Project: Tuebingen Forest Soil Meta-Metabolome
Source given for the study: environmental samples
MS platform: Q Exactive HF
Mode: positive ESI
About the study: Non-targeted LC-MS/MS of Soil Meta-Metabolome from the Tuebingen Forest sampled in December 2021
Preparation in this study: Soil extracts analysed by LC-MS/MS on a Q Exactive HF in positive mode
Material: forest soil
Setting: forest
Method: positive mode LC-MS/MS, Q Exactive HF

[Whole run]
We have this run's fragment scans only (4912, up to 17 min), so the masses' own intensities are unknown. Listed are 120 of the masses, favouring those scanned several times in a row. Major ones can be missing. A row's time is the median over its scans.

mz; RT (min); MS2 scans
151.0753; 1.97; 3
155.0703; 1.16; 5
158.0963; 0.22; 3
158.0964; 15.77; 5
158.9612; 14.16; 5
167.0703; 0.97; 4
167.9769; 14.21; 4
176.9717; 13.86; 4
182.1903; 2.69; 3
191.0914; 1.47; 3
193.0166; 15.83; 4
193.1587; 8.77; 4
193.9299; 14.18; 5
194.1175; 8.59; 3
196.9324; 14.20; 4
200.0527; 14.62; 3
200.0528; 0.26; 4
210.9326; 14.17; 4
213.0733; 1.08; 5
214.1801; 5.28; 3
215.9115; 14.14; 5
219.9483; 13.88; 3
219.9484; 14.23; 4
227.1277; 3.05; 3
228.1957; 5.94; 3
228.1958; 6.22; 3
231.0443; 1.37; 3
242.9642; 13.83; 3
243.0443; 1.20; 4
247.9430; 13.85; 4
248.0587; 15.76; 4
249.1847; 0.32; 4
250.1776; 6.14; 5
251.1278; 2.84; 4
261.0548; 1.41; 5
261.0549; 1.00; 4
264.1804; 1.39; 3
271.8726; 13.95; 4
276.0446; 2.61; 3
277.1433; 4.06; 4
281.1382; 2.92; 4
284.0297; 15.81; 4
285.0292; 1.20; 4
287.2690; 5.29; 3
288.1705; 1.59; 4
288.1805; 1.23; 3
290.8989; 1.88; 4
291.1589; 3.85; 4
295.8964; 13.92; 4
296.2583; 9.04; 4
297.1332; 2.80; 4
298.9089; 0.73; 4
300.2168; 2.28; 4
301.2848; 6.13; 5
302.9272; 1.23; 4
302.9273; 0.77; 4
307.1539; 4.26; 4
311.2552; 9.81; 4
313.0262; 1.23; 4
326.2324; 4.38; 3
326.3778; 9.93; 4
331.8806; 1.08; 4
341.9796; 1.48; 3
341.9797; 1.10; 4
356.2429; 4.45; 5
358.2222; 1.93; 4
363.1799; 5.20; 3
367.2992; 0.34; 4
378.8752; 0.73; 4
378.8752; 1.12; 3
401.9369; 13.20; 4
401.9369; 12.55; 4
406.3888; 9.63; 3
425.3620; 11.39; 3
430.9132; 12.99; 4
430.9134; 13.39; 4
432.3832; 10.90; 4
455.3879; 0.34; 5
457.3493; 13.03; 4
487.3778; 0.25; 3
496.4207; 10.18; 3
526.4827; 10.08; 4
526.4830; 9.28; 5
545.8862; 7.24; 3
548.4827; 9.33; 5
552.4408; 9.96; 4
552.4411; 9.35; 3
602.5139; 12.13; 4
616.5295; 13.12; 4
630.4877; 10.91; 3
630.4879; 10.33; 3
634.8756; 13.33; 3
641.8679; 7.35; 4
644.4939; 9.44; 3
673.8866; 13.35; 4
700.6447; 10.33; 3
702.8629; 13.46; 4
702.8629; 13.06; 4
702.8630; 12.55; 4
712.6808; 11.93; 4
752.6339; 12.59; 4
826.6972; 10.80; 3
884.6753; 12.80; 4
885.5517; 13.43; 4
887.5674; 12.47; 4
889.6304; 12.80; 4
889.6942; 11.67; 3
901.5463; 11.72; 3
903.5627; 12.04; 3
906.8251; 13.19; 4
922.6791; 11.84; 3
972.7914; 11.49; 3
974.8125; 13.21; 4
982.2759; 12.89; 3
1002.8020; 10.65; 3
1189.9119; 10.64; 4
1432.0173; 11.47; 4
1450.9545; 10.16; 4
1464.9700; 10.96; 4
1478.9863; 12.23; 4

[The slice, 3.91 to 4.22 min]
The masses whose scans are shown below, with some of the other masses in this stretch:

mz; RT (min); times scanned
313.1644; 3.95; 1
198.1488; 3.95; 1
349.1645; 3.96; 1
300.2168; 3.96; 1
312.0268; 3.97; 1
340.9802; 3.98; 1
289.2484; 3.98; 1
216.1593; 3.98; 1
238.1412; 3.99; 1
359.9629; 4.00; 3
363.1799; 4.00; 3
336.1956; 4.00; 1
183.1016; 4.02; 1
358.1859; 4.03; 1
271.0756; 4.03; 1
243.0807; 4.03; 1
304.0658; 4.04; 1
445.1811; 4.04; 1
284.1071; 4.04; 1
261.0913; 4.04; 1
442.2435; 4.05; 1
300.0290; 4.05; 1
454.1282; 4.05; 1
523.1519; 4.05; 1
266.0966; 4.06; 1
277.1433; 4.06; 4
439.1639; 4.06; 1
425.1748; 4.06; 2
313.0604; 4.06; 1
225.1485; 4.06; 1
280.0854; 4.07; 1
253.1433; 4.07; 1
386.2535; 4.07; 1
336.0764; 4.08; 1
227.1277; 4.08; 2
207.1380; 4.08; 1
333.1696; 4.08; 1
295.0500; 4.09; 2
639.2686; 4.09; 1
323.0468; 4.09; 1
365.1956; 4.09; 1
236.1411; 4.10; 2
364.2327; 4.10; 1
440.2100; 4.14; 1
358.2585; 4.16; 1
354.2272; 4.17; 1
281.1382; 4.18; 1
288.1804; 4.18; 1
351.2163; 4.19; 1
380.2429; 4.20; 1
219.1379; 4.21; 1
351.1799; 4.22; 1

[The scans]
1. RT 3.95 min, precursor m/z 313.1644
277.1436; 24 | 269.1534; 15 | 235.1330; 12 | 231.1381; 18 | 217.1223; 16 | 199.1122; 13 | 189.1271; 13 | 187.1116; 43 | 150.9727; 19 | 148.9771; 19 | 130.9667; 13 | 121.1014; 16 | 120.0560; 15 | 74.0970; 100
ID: Composition C16H25O6+; not identified further. Another ion of the same compound would help confirm this. Estimated probability 0.97.
Fragment ions:
- 277.1436 C16H21O4+ loss of 2 H2O
- 235.1330 C14H19O3+ loss of C2H6O3
- 231.1381 C15H19O2+
- 217.1223 C14H17O2+
- 199.1122 C14H15O+
- 189.1271 C13H17O+
- 187.1116 C13H15O+

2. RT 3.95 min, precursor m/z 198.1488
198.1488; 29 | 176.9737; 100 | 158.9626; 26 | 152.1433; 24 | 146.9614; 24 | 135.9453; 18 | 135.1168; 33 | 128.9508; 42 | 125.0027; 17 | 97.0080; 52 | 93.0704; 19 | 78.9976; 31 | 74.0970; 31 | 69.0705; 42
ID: Best ion formula, uncertain: C11H20NO2+. Much of the strong signal is not assigned to this ion.

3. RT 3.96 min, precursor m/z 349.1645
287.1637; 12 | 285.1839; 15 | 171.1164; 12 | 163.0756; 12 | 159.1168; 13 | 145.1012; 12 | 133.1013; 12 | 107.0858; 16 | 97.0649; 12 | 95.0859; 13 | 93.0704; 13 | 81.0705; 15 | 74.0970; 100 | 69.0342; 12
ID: Ion C19H25O6+, likely [M+H]+ of C19H24O6; structure open. Estimated probability 0.83.
Fragment ions:
- 171.1164 C13H15+
- 163.0756 C10H11O2+
- 159.1168 C12H15+
- 145.1012 C11H13+
- 107.0858 C8H11+
- 97.0649 C6H9O+
- 95.0859 C7H11+
- 93.0704 C7H9+
- 81.0705 C6H9+
- 69.0342 C4H5O+

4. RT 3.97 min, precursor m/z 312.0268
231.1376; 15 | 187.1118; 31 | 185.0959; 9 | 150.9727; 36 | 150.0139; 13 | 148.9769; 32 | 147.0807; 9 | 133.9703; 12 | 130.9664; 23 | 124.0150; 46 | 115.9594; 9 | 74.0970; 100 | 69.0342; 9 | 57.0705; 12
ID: By mass alone: 74.0970 C4H12N+.

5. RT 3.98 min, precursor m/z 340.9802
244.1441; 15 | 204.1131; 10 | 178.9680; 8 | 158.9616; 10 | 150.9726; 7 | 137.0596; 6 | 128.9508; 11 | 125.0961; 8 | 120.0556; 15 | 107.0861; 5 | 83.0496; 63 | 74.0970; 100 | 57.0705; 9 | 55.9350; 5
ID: By mass alone: 125.0961 C8H13O+, 120.0556 C6H6N3+, 107.0861 C8H11+, 83.0496 C5H7O+, 74.0970 C4H12N+.

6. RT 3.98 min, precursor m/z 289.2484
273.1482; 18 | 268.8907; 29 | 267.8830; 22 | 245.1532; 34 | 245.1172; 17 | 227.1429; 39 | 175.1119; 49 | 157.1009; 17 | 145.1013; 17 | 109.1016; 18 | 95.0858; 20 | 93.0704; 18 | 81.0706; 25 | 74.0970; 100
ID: Best ion formula, uncertain: C15H33N2O3+. A better scan would help confirm this. Much of the strong signal is not assigned to this ion.

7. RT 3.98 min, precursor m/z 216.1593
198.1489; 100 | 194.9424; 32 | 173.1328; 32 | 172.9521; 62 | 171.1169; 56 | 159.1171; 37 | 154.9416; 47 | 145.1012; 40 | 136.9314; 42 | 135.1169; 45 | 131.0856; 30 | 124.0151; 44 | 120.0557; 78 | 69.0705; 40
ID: Composition C11H22NO3+; not identified further.

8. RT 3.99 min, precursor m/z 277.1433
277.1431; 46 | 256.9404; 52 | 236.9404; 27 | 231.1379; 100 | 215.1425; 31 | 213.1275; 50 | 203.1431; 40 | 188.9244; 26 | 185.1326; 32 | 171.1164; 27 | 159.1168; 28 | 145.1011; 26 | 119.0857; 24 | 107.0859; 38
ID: Composition C16H21O4+; not identified further. Estimated probability 0.99.
Fragment ions:
- 277.1431 C16H21O4+ precursor
- 231.1379 C15H19O2+ loss of CH2O2
- 215.1425 C15H19O+ loss of CH2O3
- 213.1275 C15H17O+ loss of CH2O2 + H2O
- 203.1431 C14H19O+ loss of C2H2O3
- 185.1326 C14H17+ loss of C2H4O4
- 171.1164 C13H15+
- 159.1168 C12H15+
- 145.1011 C11H13+
- 119.0857 C9H11+
- 107.0859 C8H11+

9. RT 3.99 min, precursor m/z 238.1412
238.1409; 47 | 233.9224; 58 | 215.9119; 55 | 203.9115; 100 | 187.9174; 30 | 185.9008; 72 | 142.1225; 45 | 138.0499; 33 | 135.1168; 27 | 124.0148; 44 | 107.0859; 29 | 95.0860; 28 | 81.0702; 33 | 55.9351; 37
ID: Best ion formula, uncertain: C11H21NNaO3+. Another ion of the same compound would help confirm this.

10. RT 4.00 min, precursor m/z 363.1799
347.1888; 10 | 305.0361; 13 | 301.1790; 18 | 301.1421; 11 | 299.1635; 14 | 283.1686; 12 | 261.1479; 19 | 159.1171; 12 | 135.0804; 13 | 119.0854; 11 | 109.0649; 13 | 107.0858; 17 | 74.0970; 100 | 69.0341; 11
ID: Composition C20H27O6+; not identified further.

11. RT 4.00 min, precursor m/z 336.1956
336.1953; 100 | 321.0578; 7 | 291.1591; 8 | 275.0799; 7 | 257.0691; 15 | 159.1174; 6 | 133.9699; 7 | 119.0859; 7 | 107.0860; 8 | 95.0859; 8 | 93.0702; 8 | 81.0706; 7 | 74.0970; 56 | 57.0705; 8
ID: Ranked ion formulas (unconfirmed): C22H26NO2+ 0.73. If right, neutral C22H25NO2, [M+H]+. If C22H26NO2+: fragment formulas: 159.1174 C12H15+, 119.0859 C9H11+, 107.0860 C8H11+, 95.0859 C7H11+, 93.0702 C7H9+, 81.0706 C6H9+, 74.0970 C4H12N+, 57.0705 C4H9+.

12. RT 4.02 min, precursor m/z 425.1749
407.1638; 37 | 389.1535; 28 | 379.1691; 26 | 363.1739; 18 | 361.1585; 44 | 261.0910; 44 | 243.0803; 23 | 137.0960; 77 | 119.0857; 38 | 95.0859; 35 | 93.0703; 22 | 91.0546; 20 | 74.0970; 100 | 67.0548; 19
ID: By mass alone: 137.0960 C9H13O+, 119.0857 C9H11+, 95.0859 C7H11+, 93.0703 C7H9+, 91.0546 C7H7+, 74.0970 C4H12N+. Ranked ion formulas (unconfirmed): C20H29N2O6S+ 0.13.

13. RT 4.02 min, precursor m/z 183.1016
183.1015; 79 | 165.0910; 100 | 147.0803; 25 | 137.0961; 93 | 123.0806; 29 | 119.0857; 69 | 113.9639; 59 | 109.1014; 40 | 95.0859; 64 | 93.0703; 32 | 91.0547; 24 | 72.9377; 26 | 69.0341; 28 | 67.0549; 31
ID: Composition C10H15O3+; not identified further. A better scan would help confirm this. Estimated probability 0.96.
Fragment ions:
- 183.1015 C10H15O3+ precursor
- 165.0910 C10H13O2+ loss of H2O
- 147.0803 C10H11O+ loss of 2 H2O
- 137.0961 C9H13O+ loss of CH2O2
- 123.0806 C8H11O+ loss of C2H4O2
- 119.0857 C9H11+ loss of CH2O2 + H2O
- 109.1014 C8H13+ loss of C2H2O3
- 95.0859 C7H11+ loss of C3H4O3
- 93.0703 C7H9+ loss of C3H6O3
- 91.0547 C7H7+ loss of C3H8O3
- 69.0341 C4H5O+
- 67.0549 C5H7+

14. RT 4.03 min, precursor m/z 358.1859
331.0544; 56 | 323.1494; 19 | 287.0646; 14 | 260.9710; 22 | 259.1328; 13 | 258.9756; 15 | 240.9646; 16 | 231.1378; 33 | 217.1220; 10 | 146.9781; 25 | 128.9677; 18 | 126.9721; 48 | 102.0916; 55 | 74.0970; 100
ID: Best ion formula, uncertain: C17H28NO7+. Estimated probability 0.57.
Fragment ions:
- 323.1494 C17H23O6+ loss of H2O + NH3
- 259.1328 C16H19O3+
- 231.1378 C15H19O2+
- 217.1220 C14H17O2+
- 102.0916 C5H12NO+
- 74.0970 C4H12N+

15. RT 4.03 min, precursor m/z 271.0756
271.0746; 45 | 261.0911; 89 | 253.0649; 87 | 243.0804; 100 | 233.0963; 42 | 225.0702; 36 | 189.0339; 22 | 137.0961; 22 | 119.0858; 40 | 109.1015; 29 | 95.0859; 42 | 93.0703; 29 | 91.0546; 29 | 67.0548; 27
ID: Neutral losses: H2O to 253.0649, CO to 243.0804, CH2O2 to 225.0702. By mass alone: 137.0961 C9H13O+, 119.0858 C9H11+, 109.1015 C8H13+, 95.0859 C7H11+, 93.0703 C7H9+, 91.0546 C7H7+, 67.0548 C5H7+.

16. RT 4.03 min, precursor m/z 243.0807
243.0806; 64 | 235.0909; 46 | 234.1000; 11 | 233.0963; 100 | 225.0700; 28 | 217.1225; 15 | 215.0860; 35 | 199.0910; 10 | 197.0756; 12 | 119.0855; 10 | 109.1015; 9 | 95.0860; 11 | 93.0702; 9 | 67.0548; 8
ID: Neutral losses: H2O to 225.0700, CO to 215.0860, CH2O2 to 197.0756. By mass alone: 119.0855 C9H11+, 109.1015 C8H13+, 95.0860 C7H11+, 93.0702 C7H9+, 67.0548 C5H7+.

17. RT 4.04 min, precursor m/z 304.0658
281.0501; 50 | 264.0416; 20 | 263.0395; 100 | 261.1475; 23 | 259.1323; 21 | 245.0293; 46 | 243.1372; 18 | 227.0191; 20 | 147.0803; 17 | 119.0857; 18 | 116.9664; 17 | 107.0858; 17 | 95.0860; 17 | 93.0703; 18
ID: By mass alone: 119.0857 C9H11+, 107.0858 C8H11+, 95.0860 C7H11+, 93.0703 C7H9+.

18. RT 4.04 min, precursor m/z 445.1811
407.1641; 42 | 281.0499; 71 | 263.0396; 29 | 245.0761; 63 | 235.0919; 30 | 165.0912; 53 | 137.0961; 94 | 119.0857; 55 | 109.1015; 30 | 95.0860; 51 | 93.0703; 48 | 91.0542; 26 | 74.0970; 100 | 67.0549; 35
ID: By mass alone: 137.0961 C9H13O+, 119.0857 C9H11+, 109.1015 C8H13+, 95.0860 C7H11+, 93.0703 C7H9+, 91.0542 C7H7+, 74.0970 C4H12N+.

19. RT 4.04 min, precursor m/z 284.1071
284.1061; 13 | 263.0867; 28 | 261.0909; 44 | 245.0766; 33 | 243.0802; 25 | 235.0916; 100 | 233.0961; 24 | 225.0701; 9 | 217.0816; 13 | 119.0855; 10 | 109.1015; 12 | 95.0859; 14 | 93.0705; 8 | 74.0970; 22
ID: By mass alone: 119.0855 C9H11+, 109.1015 C8H13+, 95.0859 C7H11+, 93.0705 C7H9+, 74.0970 C4H12N+.

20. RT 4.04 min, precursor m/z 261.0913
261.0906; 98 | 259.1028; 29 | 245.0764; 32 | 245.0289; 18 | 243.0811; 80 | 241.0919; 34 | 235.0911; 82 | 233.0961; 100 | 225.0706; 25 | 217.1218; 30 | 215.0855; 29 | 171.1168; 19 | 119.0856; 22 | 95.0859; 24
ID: Neutral losses: H2O to 243.0811, CO to 233.0961, 2 H2O to 225.0706, CH2O2 to 215.0855. By mass alone: 119.0856 C9H11+, 95.0859 C7H11+.

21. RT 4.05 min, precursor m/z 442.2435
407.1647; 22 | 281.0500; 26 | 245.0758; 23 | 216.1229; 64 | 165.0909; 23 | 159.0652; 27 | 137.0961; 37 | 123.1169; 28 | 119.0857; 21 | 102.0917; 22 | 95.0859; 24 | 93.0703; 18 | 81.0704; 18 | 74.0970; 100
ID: By mass alone: 159.0652 C7H11O4+, 137.0961 C9H13O+, 123.1169 C9H15+, 119.0857 C9H11+, 102.0917 C5H12NO+, 95.0859 C7H11+, 93.0703 C7H9+, 81.0704 C6H9+, 74.0970 C4H12N+.

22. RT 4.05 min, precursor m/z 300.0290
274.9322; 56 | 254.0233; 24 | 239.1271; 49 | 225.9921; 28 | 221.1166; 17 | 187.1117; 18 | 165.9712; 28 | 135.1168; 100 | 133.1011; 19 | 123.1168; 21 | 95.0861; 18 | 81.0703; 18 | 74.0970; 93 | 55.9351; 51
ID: Neutral losses: CH2O2 to 254.0233. By mass alone: 95.0861 C7H11+, 81.0703 C6H9+, 74.0970 C4H12N+.

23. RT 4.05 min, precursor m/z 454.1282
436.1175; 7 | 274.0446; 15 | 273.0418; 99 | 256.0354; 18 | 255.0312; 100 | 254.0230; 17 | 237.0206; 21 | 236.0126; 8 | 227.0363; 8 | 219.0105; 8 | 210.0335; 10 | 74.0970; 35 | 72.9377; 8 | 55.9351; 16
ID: By mass alone: 74.0970 C4H12N+. Ranked ion formulas (unconfirmed): C19H24N3O8S+ 0.49.

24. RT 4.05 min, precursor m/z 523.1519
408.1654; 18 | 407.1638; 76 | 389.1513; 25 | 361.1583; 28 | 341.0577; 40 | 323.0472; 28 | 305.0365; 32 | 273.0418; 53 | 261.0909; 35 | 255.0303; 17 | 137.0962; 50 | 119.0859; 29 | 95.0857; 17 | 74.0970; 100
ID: By mass alone: 137.0962 C9H13O+, 119.0859 C9H11+, 95.0857 C7H11+, 74.0970 C4H12N+.

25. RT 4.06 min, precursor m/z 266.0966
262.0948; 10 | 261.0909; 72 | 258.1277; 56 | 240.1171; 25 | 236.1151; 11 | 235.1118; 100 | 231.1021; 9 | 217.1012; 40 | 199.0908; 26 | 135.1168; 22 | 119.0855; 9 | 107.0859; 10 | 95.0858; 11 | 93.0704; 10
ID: By mass alone: 135.1168 C10H15+, 119.0855 C9H11+, 107.0859 C8H11+, 95.0858 C7H11+, 93.0704 C7H9+.

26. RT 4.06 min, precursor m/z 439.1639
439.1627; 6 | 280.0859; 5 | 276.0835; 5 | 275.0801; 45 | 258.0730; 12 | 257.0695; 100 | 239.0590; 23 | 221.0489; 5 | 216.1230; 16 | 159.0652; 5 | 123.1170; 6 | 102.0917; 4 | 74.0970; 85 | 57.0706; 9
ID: By mass alone: 123.1170 C9H15+, 74.0970 C4H12N+. Ranked ion formulas (unconfirmed): C19H27N4O6S+ 0.15.

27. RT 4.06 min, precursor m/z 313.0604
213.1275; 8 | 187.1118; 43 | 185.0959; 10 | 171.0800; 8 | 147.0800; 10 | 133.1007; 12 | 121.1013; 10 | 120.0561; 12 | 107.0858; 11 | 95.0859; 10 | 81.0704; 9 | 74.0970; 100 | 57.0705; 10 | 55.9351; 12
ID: By mass alone: 120.0561 C6H6N3+, 107.0858 C8H11+, 95.0859 C7H11+, 81.0704 C6H9+, 74.0970 C4H12N+.

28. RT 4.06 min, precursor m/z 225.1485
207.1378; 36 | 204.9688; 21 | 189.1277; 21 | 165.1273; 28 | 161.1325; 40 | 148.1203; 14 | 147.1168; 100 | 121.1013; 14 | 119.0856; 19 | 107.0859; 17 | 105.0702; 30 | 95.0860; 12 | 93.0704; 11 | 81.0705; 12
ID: Ion C13H21O3+, likely [M+H]+ of C13H20O3; structure open. Estimated probability 0.70.
Fragment ions:
- 207.1378 C13H19O2+ loss of H2O
- 189.1277 C13H17O+ loss of 2 H2O
- 165.1273 C11H17O+ loss of C2H4O2
- 161.1325 C12H17+ loss of CH2O2 + H2O
- 147.1168 C11H15+ loss of C2H6O3
- 119.0856 C9H11+
- 107.0859 C8H11+
- 105.0702 C8H9+
- 95.0860 C7H11+
- 93.0704 C7H9+
- 81.0705 C6H9+

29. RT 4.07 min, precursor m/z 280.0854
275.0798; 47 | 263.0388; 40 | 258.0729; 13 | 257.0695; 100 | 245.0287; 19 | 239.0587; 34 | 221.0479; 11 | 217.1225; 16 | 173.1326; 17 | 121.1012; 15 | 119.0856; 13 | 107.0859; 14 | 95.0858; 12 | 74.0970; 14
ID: By mass alone: 119.0856 C9H11+, 107.0859 C8H11+, 95.0858 C7H11+, 74.0970 C4H12N+.

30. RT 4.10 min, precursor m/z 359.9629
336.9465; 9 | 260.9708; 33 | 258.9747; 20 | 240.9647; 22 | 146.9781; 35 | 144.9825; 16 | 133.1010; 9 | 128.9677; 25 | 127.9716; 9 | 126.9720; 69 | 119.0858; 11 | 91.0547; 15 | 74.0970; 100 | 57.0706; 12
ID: Likely inorganic or metal-containing ion. Estimated probability 0.80.

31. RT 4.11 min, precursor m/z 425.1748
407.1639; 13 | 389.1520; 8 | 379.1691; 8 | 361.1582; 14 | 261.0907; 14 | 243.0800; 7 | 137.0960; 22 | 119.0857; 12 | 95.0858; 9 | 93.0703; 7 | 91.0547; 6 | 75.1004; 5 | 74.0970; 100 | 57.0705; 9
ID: By mass alone: 137.0960 C9H13O+, 119.0857 C9H11+, 95.0858 C7H11+, 93.0703 C7H9+, 91.0547 C7H7+, 74.0970 C4H12N+.

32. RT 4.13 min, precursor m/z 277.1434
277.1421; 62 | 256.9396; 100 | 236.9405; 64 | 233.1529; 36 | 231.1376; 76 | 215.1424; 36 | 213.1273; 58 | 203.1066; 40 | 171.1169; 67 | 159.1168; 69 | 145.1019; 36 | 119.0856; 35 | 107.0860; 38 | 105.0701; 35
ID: Neutral losses: CH2O2 to 231.1376, CH2O2 + H2O to 213.1273, C5H8O4 to 145.1019. By mass alone: 171.1169 C13H15+, 159.1168 C12H15+, 145.1019 C11H13+, 119.0856 C9H11+, 107.0860 C8H11+, 105.0701 C8H9+.

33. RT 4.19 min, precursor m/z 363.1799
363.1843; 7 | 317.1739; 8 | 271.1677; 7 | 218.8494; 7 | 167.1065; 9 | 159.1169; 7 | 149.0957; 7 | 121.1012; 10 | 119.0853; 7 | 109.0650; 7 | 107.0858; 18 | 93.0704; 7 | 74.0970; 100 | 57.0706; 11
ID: Composition C20H27O6+; not identified further. Much of the strong signal is not assigned to this ion.

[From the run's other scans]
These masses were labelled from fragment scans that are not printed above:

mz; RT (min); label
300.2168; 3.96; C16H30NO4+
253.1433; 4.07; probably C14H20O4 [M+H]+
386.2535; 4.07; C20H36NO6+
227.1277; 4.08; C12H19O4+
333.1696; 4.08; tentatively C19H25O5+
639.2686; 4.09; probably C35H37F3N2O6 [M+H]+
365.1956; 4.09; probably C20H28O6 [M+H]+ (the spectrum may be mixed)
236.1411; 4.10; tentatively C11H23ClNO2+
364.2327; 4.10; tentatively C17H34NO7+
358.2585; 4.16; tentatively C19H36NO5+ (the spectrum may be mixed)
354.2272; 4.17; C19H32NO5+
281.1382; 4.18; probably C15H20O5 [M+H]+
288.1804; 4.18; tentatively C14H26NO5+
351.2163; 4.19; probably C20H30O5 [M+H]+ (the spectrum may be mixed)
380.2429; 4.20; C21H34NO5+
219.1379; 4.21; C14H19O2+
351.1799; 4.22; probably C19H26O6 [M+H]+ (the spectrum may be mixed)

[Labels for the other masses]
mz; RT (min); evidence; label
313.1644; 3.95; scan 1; probably C16H25O6+
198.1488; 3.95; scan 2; tentatively C11H20NO2+ (the spectrum may be mixed)
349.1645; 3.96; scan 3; probably C19H24O6 [M+H]+
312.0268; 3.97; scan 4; unlabelled
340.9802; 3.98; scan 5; unlabelled
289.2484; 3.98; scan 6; tentatively C15H33N2O3+ (the spectrum may be mixed)
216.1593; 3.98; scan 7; probably C11H22NO3+
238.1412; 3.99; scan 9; tentatively C11H21NNaO3+
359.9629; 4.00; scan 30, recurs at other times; probably an inorganic or metal-containing ion (perhaps background, or a peak's tail)
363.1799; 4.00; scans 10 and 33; probably C20H27O6+
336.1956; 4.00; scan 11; unlabelled
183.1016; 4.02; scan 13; probably C10H15O3+
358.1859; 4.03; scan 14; tentatively C17H28NO7+
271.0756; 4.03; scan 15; unlabelled
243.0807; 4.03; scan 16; unlabelled
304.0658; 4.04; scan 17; unlabelled
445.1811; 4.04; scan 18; unlabelled
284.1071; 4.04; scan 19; unlabelled
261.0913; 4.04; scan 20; unlabelled
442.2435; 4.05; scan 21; unlabelled
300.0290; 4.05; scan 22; unlabelled
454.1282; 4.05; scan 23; unlabelled
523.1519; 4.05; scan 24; unlabelled
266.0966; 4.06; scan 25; unlabelled
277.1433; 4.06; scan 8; C16H21O4+
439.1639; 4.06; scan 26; unlabelled
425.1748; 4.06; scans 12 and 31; unlabelled
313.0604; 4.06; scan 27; unlabelled
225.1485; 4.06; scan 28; probably C13H20O3 [M+H]+
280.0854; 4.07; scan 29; unlabelled
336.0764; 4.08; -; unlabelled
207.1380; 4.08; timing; probably [M+H-H2O]+ of the molecule that gives 225.1485 (C13H20O3)
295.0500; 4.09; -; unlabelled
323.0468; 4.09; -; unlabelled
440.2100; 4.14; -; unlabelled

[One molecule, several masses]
- At 4.06 min, 2 masses probably come from one molecule, C13H20O3: 225.1485 [M+H]+ and 207.1380 [M+H-H2O]+.